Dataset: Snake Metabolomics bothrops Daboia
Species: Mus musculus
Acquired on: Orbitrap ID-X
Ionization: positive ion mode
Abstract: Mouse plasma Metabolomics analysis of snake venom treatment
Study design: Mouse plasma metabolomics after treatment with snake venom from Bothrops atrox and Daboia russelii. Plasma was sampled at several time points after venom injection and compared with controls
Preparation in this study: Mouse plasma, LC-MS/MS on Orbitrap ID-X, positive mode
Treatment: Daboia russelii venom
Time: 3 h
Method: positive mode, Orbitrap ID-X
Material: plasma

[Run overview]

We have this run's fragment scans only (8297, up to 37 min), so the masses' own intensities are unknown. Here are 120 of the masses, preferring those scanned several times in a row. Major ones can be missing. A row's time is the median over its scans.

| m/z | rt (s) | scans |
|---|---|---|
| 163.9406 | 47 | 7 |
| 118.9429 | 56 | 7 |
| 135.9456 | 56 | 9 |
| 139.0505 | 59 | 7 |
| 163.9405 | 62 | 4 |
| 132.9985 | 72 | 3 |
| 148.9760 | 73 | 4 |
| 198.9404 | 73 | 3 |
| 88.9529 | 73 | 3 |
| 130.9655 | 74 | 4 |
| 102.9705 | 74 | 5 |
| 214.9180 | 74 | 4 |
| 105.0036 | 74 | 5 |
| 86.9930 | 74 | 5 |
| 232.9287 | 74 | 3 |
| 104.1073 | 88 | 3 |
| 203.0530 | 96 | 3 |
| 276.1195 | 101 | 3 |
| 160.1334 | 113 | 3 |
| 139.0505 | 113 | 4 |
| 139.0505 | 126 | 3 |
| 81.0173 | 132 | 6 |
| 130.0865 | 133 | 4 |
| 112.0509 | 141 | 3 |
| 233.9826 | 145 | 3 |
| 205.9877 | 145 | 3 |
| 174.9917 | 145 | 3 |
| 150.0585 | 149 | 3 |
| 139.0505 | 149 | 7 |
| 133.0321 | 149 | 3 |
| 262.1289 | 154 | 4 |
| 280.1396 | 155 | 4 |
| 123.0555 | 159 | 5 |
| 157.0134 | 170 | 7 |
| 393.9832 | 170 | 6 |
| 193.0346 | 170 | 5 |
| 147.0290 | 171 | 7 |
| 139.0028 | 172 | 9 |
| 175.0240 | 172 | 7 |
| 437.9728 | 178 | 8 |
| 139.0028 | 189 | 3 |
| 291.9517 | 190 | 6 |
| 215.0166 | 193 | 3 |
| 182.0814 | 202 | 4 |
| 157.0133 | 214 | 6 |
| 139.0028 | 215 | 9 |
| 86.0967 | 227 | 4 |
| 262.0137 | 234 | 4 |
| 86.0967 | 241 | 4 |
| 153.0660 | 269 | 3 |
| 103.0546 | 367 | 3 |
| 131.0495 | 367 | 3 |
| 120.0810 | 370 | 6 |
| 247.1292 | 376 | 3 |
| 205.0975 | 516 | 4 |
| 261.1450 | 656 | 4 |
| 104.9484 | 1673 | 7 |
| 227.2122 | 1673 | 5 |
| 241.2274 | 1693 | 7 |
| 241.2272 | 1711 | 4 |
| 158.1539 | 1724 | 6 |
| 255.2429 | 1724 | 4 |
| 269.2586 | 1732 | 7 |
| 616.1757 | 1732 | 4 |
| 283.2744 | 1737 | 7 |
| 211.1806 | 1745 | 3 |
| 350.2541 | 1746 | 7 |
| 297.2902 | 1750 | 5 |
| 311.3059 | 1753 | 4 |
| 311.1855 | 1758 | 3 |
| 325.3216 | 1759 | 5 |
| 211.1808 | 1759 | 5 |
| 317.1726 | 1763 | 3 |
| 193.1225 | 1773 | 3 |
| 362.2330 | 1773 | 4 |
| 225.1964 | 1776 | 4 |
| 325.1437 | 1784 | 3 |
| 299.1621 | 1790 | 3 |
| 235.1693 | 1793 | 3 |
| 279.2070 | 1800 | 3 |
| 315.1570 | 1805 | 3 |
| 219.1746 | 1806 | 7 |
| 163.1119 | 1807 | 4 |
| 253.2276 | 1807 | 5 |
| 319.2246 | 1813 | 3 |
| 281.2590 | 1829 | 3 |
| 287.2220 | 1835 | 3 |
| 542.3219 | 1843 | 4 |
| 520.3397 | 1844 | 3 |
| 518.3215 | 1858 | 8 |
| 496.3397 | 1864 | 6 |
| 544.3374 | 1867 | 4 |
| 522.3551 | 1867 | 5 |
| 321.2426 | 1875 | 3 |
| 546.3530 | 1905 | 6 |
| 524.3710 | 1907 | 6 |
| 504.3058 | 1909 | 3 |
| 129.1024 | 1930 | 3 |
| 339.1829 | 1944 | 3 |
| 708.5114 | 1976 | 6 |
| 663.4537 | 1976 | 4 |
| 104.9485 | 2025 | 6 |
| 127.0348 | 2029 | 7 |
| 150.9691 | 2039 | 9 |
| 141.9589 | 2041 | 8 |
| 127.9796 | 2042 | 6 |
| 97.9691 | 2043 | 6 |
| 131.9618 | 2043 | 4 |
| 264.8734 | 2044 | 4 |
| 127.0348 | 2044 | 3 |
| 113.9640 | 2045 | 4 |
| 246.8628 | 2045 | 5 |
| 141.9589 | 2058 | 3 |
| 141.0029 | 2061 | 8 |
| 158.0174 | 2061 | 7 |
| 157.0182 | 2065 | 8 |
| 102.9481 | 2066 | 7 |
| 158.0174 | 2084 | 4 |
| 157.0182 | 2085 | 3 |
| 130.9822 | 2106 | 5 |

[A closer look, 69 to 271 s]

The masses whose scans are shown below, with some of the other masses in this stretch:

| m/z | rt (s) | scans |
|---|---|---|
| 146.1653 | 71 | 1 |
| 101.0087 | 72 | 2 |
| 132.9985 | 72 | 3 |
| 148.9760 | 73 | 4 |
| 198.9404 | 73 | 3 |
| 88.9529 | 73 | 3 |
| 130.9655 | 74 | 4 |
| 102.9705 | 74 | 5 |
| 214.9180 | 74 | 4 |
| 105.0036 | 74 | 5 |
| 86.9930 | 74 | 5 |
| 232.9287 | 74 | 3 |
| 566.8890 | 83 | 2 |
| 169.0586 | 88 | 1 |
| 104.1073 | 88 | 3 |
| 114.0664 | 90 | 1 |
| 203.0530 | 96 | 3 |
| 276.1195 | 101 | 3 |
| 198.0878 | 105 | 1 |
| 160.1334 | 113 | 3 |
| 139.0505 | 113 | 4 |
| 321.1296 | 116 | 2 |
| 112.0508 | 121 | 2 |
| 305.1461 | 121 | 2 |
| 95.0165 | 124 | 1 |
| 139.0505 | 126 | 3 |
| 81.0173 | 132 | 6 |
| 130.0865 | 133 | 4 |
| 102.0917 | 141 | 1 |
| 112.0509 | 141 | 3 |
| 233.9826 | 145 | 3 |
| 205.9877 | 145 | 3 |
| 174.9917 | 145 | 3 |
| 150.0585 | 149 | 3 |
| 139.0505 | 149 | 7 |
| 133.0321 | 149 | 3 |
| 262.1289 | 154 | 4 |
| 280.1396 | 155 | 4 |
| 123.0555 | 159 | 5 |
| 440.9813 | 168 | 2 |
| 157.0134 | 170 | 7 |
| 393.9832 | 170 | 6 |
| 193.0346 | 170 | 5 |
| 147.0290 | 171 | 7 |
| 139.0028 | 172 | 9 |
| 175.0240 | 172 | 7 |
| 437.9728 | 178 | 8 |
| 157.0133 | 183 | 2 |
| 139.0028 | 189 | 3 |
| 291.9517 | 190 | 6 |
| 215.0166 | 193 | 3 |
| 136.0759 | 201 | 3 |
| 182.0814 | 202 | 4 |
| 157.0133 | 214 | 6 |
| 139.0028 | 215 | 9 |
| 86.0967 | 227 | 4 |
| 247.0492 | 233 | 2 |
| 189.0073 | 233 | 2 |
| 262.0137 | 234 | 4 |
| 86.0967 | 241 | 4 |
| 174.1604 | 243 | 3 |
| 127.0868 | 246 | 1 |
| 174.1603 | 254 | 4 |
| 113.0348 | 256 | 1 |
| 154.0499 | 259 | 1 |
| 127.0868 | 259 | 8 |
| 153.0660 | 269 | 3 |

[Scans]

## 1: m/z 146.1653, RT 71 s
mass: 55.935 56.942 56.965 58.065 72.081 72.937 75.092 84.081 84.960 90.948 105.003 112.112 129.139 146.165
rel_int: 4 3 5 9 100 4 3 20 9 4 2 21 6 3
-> Level 2: spermidine | C7H19N3 | [M+H]+ | NCCCCNCCCN Stereochemistry is not determined.
Assigned peaks:
58.065: C3H8N+
72.081: C4H10N+
75.092: C3H11N2+
129.139: C7H17N2+
146.165: C7H20N3+ precursor

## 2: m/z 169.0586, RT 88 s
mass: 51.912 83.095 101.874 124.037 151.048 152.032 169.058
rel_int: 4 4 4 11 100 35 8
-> C5H10N2O3, seen as [M+Na]+; assigned to Glutamine, NC(=O)CCC(N)C(=O)O. Likely class: Carboxylic acids and derivatives.
Assigned peaks:
124.037: C4H7NNaO2+
151.048: C5H8N2NaO2+
152.032: C5H7NNaO3+
169.058: C5H10N2NaO3+ precursor
Chance of each structure for C5H10N2O3 [M+Na]+:
Glutamine, NC(=O)CCC(N)C(=O)O: 0.94
not listed: 0.06

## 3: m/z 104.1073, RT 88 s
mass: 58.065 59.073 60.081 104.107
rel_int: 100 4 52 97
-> C5H14NO, seen as [M]+; assigned to Choline, C[N+](C)(C)CCO.
Assigned peaks:
58.065: C3H8N+ dimethyliminium
60.081: C3H10N+ protonated trimethylamine
104.107: C5H14NO+ precursor
Chance of each structure for C5H14NO [M]+:
Choline, C[N+](C)(C)CCO: 0.92
not listed: 0.08

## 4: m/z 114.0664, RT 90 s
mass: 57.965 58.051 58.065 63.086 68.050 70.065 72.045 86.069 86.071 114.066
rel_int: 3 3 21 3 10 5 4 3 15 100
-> Likely formula C4H7N3O ([M+H]+, ion C4H8N3O+).
Assigned peaks:
58.065: C3H8N+
72.045: C3H6NO+
86.071: C3H8N3+
114.066: C4H8N3O+ precursor
Chance of each structure:
Creatinine, CN1CC(=O)NC1=N as [M+H]+: 0.35
Creatine, CN(CC(=O)O)C(=N)N as [M+H-H2O]+: 0.07
4-methyl-1,5-dihydro-1,2,4-triazin-6-one, CN1C=NNC(=O)C1 as [M+H]+: 0.03
not listed: 0.55

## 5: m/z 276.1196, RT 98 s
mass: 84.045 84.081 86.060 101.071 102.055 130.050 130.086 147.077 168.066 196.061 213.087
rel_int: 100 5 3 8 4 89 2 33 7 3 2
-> The ion is C10H18N3O6+. Likely class: Carboxylic acids and derivatives.
Assigned peaks:
84.045: C4H6NO+
84.081: C5H10N+
101.071: C4H9N2O+
102.055: C4H8NO2+
130.050: C5H8NO3+
147.077: C5H11N2O3+
168.066: C8H10NO3+

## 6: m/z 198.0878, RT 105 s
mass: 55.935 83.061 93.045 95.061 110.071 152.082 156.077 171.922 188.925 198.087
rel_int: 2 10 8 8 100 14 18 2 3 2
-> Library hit: N-Acetylhistidine; C8H11N3O3; [M+H]+; CC(=O)NC(Cc1c[nH]cn1)C(=O)O.
Assigned peaks:
83.061: C4H7N2+
93.045: C5H5N2+
95.061: C5H7N2+
110.071: C5H8N3+ histidine immonium
152.082: C7H10N3O+
156.077: C6H10N3O2+
198.087: C8H12N3O3+ precursor

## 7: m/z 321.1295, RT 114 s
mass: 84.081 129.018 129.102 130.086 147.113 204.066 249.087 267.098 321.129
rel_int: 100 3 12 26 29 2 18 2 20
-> Likely formula C12H20N2O8 ([M+H]+, ion C12H21N2O8+). Likely class: Carboxylic acids and derivatives.
Assigned peaks:
84.081: C5H10N+
129.102: C6H13N2O+
130.086: C6H12NO2+
147.113: C6H15N2O2+
249.087: C12H13N2O4+
321.129: C12H21N2O8+ precursor
Chance of each structure for C12H20N2O8 [M+H]+:
NCCCCC(NC(=O)C(O)(CC(=O)O)CC(=O)O)C(=O)O (in silico): 0.07
NCCCCC(NC(=O)CC(O)(CC(=O)O)C(=O)O)C(=O)O (in silico): 0.05
NC(CCCCNC(=O)C(O)(CC(=O)O)CC(=O)O)C(=O)O: 0.05
not listed: 0.83

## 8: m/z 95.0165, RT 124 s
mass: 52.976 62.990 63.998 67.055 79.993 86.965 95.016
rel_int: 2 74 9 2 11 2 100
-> The ion is C2H7O2S+.
Assigned peaks:
62.990: CH3OS+
95.016: C2H7O2S+ precursor

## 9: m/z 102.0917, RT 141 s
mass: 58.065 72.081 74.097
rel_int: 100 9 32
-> The ion is C5H12NO+.
Assigned peaks:
58.065: C3H8N+
72.081: C4H10N+
74.097: C4H12N+

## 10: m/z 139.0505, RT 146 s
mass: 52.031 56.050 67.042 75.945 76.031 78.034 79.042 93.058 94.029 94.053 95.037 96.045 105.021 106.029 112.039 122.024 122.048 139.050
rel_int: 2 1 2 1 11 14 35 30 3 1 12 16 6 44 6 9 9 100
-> [M+H]+ of C6H6N2O2. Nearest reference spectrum Nicotinamide N-oxide, NC(=O)c1ccc[n+]([O-])c1; the fit is partial, so an isomer is as likely.
Assigned peaks:
56.050: C3H6N+
78.034: C5H4N+
79.042: C5H5N+•
94.029: C5H4NO+
95.037: C5H5NO+•
96.045: C5H6NO+
112.039: C5H6NO2+
122.024: C6H4NO2+
122.048: C6H6N2O+•
139.050: C6H7N2O2+ precursor

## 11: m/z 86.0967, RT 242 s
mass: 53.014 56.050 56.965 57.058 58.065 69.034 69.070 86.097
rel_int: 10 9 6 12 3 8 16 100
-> Likely formula C5H11N ([M+H]+, ion C5H12N+).
Assigned peaks:
56.050: C3H6N+
58.065: C3H8N+
69.070: C5H9+
86.097: C5H12N+ precursor
Chance of each structure for C5H11N [M+H]+:
Piperidine, C1CCNCC1: 0.13
Cyclopentylamine, NC1CCCC1: 0.08
pentan-2-imine, CCCC(C)=N: 0.08
not listed: 0.71

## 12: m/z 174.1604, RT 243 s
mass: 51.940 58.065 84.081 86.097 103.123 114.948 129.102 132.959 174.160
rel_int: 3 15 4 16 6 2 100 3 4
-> The ion is C8H20N3O+.
Assigned peaks:
58.065: C3H8N+
86.097: C5H12N+
103.123: C5H15N2+
129.102: C6H13N2O+
174.160: C8H20N3O+ precursor

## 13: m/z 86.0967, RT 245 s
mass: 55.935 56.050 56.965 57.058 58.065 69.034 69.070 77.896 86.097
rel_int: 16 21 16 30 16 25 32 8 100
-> Likely formula C5H11N ([M+H]+, ion C5H12N+).
Assigned peaks:
56.050: C3H6N+
58.065: C3H8N+
69.070: C5H9+
86.097: C5H12N+ precursor
Chance of each structure for C5H11N [M+H]+:
Piperidine, C1CCNCC1: 0.19
Cyclopentylamine, NC1CCCC1: 0.08
not listed: 0.73

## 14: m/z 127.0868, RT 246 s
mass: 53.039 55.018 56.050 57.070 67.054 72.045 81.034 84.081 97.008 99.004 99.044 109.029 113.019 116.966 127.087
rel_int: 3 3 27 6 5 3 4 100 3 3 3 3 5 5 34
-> Likely formula C6H10N2O ([M+H]+, ion C6H11N2O+).
Assigned peaks:
56.050: C3H6N+
57.070: C4H9+
67.054: C5H7+
81.034: C5H5O+
84.081: C5H10N+
127.087: C6H11N2O+ precursor
Chance of each structure for C6H10N2O [M+H]+:
C=CC1NC(=O)NC1C (in silico): 0.14
4-ethyl-5,6-dihydro-1H-pyrimidin-2-one, CCC1=NC(=O)NCC1: 0.10
5-ethyl-3,4-dihydro-1H-pyrimidin-2-one, CCC1=CNC(=O)NC1: 0.06
5-ethyl-4-methyl-1,3-oxazol-2-amine, CCc1oc(N)nc1C: 0.04
4-ethyl-5-methyl-1,3-oxazol-2-amine, CCc1nc(N)oc1C: 0.04
not listed: 0.62

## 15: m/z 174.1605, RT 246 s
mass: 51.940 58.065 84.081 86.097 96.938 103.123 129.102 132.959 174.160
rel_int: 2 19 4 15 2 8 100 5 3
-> The ion is C8H20N3O+.
Assigned peaks:
58.065: C3H8N+
86.097: C5H12N+
103.123: C5H15N2+
129.102: C6H13N2O+
174.160: C8H20N3O+ precursor

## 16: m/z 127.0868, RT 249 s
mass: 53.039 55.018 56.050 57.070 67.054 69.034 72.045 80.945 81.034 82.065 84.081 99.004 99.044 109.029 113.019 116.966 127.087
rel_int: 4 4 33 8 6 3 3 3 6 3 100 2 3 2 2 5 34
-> The ion is C6H11N2O+. Possibly formed in the source.
Assigned peaks:
56.050: C3H6N+
57.070: C4H9+
67.054: C5H7+
81.034: C5H5O+
84.081: C5H10N+
127.087: C6H11N2O+ precursor

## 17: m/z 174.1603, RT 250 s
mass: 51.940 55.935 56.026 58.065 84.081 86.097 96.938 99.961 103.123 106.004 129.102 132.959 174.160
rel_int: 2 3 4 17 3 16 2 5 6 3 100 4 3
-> The ion is C8H20N3O+.
Assigned peaks:
58.065: C3H8N+
86.097: C5H12N+
103.123: C5H15N2+
129.102: C6H13N2O+
174.160: C8H20N3O+ precursor

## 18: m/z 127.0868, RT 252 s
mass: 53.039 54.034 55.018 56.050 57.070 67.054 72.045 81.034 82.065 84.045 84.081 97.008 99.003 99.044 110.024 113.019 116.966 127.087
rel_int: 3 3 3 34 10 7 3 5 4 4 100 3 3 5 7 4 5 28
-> The ion is C6H11N2O+. Possibly formed in the source.
Assigned peaks:
56.050: C3H6N+
57.070: C4H9+
67.054: C5H7+
81.034: C5H5O+
82.065: C5H8N+
84.045: C4H6NO+
84.081: C5H10N+
127.087: C6H11N2O+ precursor

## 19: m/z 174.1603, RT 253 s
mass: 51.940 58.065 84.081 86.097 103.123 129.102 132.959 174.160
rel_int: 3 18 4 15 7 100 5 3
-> The ion is C8H20N3O+.
Assigned peaks:
58.065: C3H8N+
84.081: C5H10N+
86.097: C5H12N+
103.123: C5H15N2+
129.102: C6H13N2O+
174.160: C8H20N3O+ precursor

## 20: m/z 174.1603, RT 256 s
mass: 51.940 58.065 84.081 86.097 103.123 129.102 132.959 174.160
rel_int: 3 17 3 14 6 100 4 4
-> The ion is C8H20N3O+.
Assigned peaks:
58.065: C3H8N+
86.097: C5H12N+
103.123: C5H15N2+
129.102: C6H13N2O+
174.160: C8H20N3O+ precursor

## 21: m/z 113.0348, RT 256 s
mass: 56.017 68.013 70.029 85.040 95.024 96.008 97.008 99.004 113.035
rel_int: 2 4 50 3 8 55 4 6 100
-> Likely formula C4H4N2O2 ([M+H]+, ion C4H5N2O2+).
Assigned peaks:
68.013: C3H2NO+
70.029: C3H4NO+
85.040: C3H5N2O+
95.024: C4H3N2O+
96.008: C4H2NO2+
113.035: C4H5N2O2+ precursor
Chance of each structure for C4H4N2O2 [M+H]+:
Uracil, O=c1cc[nH]c(=O)[nH]1: 0.39
not listed: 0.61

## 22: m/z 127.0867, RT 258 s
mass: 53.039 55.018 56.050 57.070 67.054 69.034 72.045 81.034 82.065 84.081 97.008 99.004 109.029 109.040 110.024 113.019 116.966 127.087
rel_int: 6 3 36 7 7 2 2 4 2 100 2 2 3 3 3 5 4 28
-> Likely formula C6H10N2O ([M+H]+, ion C6H11N2O+).
Assigned peaks:
53.039: C4H5+
56.050: C3H6N+
57.070: C4H9+
67.054: C5H7+
81.034: C5H5O+
84.081: C5H10N+
127.087: C6H11N2O+ precursor
Chance of each structure for C6H10N2O [M+H]+:
C=CC1NC(=O)NC1C (in silico): 0.14
4-ethyl-5,6-dihydro-1H-pyrimidin-2-one, CCC1=NC(=O)NCC1: 0.10
5-ethyl-3,4-dihydro-1H-pyrimidin-2-one, CCC1=CNC(=O)NC1: 0.06
5-ethyl-4-methyl-1,3-oxazol-2-amine, CCc1oc(N)nc1C: 0.04
4-ethyl-5-methyl-1,3-oxazol-2-amine, CCc1nc(N)oc1C: 0.04
not listed: 0.62

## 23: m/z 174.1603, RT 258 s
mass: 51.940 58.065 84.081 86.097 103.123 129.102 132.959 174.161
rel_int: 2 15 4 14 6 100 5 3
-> The ion is C8H20N3O+.
Assigned peaks:
58.065: C3H8N+
84.081: C5H10N+
86.097: C5H12N+
103.123: C5H15N2+
129.102: C6H13N2O+
174.161: C8H20N3O+ precursor

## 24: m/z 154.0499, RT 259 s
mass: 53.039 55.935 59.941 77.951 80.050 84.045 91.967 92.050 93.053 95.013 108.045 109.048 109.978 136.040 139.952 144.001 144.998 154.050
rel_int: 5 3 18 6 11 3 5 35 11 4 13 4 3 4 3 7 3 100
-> Likely formula C7H7NO3 ([M+H]+, ion C7H8NO3+). Likely class: Pyridines and derivatives.
Assigned peaks:
53.039: C4H5+
80.050: C5H6N+
84.045: C4H6NO+
92.050: C6H6N+
95.013: C5H3O2+
108.045: C6H6NO+
136.040: C7H6NO2+
154.050: C7H8NO3+ precursor
Chance of each structure for C7H7NO3 [M+H]+:
1-methyl-4-oxopyridine-3-carboxylic acid, Cn1ccc(=O)c(C(=O)O)c1: 0.45
4-Hydroxy-6-methylnicotinic acid, Cc1cc(=O)c(C(=O)O)c[nH]1: 0.09
not listed: 0.46

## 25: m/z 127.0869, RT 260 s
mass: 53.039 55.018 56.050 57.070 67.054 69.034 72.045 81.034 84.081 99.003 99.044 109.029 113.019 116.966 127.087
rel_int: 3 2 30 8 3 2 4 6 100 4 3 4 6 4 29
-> Likely formula C6H10N2O ([M+H]+, ion C6H11N2O+).
Assigned peaks:
56.050: C3H6N+
57.070: C4H9+
81.034: C5H5O+
84.081: C5H10N+
127.087: C6H11N2O+ precursor
Chance of each structure for C6H10N2O [M+H]+:
C=CC1NC(=O)NC1C (in silico): 0.14
4-ethyl-5,6-dihydro-1H-pyrimidin-2-one, CCC1=NC(=O)NCC1: 0.10
5-ethyl-3,4-dihydro-1H-pyrimidin-2-one, CCC1=CNC(=O)NC1: 0.06
5-ethyl-4-methyl-1,3-oxazol-2-amine, CCc1oc(N)nc1C: 0.04
4-ethyl-5-methyl-1,3-oxazol-2-amine, CCc1nc(N)oc1C: 0.04
not listed: 0.62

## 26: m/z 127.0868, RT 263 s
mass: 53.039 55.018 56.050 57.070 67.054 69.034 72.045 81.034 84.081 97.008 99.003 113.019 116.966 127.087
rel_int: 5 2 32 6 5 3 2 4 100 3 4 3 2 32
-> Likely formula C6H10N2O ([M+H]+, ion C6H11N2O+).
Assigned peaks:
53.039: C4H5+
56.050: C3H6N+
57.070: C4H9+
67.054: C5H7+
81.034: C5H5O+
84.081: C5H10N+
127.087: C6H11N2O+ precursor
Chance of each structure for C6H10N2O [M+H]+:
C=CC1NC(=O)NC1C (in silico): 0.14
4-ethyl-5,6-dihydro-1H-pyrimidin-2-one, CCC1=NC(=O)NCC1: 0.10
5-ethyl-3,4-dihydro-1H-pyrimidin-2-one, CCC1=CNC(=O)NC1: 0.06
5-ethyl-4-methyl-1,3-oxazol-2-amine, CCc1oc(N)nc1C: 0.04
4-ethyl-5-methyl-1,3-oxazol-2-amine, CCc1nc(N)oc1C: 0.04
not listed: 0.62

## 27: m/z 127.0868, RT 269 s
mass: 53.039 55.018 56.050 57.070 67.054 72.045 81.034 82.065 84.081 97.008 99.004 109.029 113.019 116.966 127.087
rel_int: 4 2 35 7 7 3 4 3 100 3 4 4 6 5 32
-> Likely formula C6H10N2O ([M+H]+, ion C6H11N2O+).
Assigned peaks:
53.039: C4H5+
56.050: C3H6N+
57.070: C4H9+
67.054: C5H7+
84.081: C5H10N+
127.087: C6H11N2O+ precursor
Chance of each structure for C6H10N2O [M+H]+:
C=CC1NC(=O)NC1C (in silico): 0.14
4-ethyl-5,6-dihydro-1H-pyrimidin-2-one, CCC1=NC(=O)NCC1: 0.10
5-ethyl-3,4-dihydro-1H-pyrimidin-2-one, CCC1=CNC(=O)NC1: 0.06
5-ethyl-4-methyl-1,3-oxazol-2-amine, CCc1oc(N)nc1C: 0.04
4-ethyl-5-methyl-1,3-oxazol-2-amine, CCc1nc(N)oc1C: 0.04
not listed: 0.62

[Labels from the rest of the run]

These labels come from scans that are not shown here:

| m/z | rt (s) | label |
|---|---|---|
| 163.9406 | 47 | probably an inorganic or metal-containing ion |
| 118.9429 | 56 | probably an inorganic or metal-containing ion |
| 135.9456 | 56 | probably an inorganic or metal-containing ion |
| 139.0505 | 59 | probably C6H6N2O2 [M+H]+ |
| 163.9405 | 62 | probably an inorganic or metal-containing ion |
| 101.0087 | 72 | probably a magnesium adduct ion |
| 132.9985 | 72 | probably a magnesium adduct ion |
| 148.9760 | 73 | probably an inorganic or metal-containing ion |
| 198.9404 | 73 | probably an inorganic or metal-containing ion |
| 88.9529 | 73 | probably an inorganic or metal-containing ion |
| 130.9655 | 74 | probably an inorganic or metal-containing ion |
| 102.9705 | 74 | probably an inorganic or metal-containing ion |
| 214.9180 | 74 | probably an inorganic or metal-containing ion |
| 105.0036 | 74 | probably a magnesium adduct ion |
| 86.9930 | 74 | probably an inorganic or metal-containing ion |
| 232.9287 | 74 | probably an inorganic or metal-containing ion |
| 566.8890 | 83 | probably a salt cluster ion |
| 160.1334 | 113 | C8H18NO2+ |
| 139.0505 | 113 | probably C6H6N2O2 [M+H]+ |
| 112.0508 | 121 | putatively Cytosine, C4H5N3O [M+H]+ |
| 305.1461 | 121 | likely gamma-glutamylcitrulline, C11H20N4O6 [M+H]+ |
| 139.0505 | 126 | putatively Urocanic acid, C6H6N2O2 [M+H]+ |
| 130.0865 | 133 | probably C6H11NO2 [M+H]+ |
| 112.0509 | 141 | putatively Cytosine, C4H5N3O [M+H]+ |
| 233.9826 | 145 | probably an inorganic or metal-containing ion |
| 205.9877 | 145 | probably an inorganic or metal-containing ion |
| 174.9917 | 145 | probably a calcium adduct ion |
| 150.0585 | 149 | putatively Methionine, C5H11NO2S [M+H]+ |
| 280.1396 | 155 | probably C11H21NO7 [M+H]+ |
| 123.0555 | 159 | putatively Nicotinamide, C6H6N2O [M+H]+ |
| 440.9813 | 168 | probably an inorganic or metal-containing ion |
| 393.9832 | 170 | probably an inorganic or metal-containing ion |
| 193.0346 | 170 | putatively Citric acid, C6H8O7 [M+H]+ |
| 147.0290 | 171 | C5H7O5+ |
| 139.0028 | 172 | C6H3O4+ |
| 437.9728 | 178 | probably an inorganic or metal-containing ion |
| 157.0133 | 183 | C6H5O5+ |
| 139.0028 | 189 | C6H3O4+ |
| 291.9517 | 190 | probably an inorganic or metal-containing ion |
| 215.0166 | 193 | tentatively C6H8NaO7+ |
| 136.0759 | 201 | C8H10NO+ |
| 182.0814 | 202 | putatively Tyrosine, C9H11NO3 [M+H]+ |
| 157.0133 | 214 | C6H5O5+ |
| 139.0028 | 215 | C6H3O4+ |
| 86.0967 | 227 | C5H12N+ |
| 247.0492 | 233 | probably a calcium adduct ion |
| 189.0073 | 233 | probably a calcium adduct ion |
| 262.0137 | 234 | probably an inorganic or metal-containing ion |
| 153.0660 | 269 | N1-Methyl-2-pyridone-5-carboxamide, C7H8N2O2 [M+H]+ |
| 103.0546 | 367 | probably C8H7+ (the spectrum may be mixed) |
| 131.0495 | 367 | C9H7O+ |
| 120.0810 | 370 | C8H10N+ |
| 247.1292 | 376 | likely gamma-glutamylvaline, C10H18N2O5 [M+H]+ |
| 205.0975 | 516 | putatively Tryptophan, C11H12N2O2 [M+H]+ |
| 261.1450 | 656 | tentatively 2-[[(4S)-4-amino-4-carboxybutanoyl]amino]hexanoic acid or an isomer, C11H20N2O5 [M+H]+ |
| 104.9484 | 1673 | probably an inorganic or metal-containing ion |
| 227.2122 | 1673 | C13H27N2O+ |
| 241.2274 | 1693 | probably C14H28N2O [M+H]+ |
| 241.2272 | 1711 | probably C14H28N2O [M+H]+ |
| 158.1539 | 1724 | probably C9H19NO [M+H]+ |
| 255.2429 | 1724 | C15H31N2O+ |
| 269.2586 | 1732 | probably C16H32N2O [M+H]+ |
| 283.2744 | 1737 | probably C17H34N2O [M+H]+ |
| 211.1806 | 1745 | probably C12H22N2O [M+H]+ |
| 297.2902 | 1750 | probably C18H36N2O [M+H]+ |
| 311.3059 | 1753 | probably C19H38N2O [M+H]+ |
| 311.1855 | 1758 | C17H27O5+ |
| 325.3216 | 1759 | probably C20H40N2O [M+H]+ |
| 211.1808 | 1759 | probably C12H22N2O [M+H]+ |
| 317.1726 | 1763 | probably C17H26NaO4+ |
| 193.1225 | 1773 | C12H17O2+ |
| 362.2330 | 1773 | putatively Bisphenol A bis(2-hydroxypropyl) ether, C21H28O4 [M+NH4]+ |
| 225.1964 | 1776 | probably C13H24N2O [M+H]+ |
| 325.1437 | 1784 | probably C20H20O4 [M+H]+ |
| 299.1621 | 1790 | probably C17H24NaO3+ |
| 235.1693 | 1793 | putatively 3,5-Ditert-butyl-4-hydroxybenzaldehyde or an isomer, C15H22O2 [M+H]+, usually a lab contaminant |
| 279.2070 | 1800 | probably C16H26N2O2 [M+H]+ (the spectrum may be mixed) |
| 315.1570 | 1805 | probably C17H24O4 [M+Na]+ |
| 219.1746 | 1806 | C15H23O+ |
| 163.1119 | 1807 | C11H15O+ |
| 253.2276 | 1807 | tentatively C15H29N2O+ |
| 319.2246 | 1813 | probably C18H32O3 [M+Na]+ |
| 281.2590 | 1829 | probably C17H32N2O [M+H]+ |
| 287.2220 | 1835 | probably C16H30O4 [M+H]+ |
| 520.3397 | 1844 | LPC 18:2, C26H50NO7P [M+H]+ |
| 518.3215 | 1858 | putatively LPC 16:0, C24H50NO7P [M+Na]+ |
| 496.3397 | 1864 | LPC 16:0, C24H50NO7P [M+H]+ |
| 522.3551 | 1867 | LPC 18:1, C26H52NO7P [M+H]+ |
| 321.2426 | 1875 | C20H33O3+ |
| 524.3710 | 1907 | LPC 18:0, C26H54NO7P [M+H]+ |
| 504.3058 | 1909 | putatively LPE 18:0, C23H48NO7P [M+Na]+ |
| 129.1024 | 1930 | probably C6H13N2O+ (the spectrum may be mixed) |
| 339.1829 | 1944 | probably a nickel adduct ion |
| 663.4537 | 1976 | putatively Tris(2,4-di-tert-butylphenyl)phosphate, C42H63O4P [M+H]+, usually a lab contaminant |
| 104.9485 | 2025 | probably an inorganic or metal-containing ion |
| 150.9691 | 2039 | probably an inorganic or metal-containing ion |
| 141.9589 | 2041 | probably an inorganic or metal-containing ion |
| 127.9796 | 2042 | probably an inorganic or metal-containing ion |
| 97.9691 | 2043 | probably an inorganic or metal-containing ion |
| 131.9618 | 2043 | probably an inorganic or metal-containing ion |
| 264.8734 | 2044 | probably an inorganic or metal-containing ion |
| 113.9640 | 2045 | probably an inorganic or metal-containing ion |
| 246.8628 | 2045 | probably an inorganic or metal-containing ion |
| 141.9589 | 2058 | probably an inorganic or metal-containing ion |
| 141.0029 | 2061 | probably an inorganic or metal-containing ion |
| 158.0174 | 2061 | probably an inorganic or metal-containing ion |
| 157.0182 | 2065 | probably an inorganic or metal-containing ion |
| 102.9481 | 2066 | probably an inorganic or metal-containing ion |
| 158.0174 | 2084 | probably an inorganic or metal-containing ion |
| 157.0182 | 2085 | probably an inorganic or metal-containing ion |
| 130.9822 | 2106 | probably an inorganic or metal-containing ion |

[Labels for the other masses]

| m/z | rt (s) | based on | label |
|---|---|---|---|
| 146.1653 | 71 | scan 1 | putatively spermidine, C7H19N3 [M+H]+ |
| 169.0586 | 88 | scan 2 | Glutamine, C5H10N2O3 [M+Na]+ |
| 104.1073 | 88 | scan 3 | Choline, C5H14NO [M]+ |
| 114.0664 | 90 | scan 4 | probably C4H7N3O [M+H]+ |
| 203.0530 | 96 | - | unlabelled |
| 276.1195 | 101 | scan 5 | C10H18N3O6+ |
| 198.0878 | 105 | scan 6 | putatively N-Acetylhistidine, C8H11N3O3 [M+H]+ |
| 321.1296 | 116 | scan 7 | probably C12H20N2O8 [M+H]+ |
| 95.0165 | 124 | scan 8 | C2H7O2S+ |
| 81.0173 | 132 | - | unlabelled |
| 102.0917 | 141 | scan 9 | C5H12NO+ |
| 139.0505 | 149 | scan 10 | tentatively Nicotinamide N-oxide or an isomer, C6H6N2O2 [M+H]+ |
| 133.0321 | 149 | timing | probably [M+H-NH3]+ of the molecule that gives 150.0585 (putatively Methionine) |
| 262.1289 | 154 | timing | probably [M+H-H2O]+ of the molecule that gives 280.1396 (C11H21NO7) |
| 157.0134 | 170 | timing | probably [M+H-2H2O]+ of the molecule that gives 193.0346 (putatively Citric acid) |
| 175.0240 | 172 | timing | probably [M+H-H2O]+ of the molecule that gives 193.0346 (putatively Citric acid) |
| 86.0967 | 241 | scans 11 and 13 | probably C5H11N [M+H]+ |
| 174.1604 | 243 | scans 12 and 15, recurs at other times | C8H20N3O+ (perhaps background, or a peak's tail) |
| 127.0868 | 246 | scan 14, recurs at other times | probably C6H10N2O [M+H]+ (perhaps background, or a peak's tail) |
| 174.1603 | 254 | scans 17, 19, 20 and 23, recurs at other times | C8H20N3O+ (perhaps background, or a peak's tail) |
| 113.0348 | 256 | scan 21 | probably C4H4N2O2 [M+H]+ |
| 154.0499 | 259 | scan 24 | probably C7H7NO3 [M+H]+ |
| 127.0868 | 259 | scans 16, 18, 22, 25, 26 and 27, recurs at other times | probably C6H10N2O [M+H]+ (perhaps background, or a peak's tail) |
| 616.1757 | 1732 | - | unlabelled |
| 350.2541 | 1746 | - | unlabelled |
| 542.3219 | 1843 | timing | probably [M+Na]+ of the molecule that gives 520.3397 (LPC 18:2) |
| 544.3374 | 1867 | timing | probably [M+Na]+ of the molecule that gives 522.3551 (LPC 18:1) |
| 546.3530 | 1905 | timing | probably [M+Na]+ of the molecule that gives 524.3710 (LPC 18:0) |
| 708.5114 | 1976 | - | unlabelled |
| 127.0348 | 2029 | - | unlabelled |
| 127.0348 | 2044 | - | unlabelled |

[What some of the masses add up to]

- At 149 s, 2 masses probably come from one molecule, putatively Methionine (C5H11NO2S): 150.0585 [M+H]+ and 133.0321 [M+H-NH3]+.
- At 155 s, 2 masses probably come from one molecule, C11H21NO7: 280.1396 [M+H]+ and 262.1289 [M+H-H2O]+.
- At 170 s, 3 masses probably come from one molecule, putatively Citric acid (C6H8O7): 193.0346 [M+H]+, 175.0240 [M+H-H2O]+ and 157.0134 [M+H-2H2O]+.
- At 1844 s, 2 masses probably come from one molecule, LPC 18:2 (C26H50NO7P): 520.3397 [M+H]+ and 542.3219 [M+Na]+.
- At 1867 s, 2 masses probably come from one molecule, LPC 18:1 (C26H52NO7P): 522.3551 [M+H]+ and 544.3374 [M+Na]+.
- At 1907 s, 2 masses probably come from one molecule, LPC 18:0 (C26H54NO7P): 524.3710 [M+H]+ and 546.3530 [M+Na]+.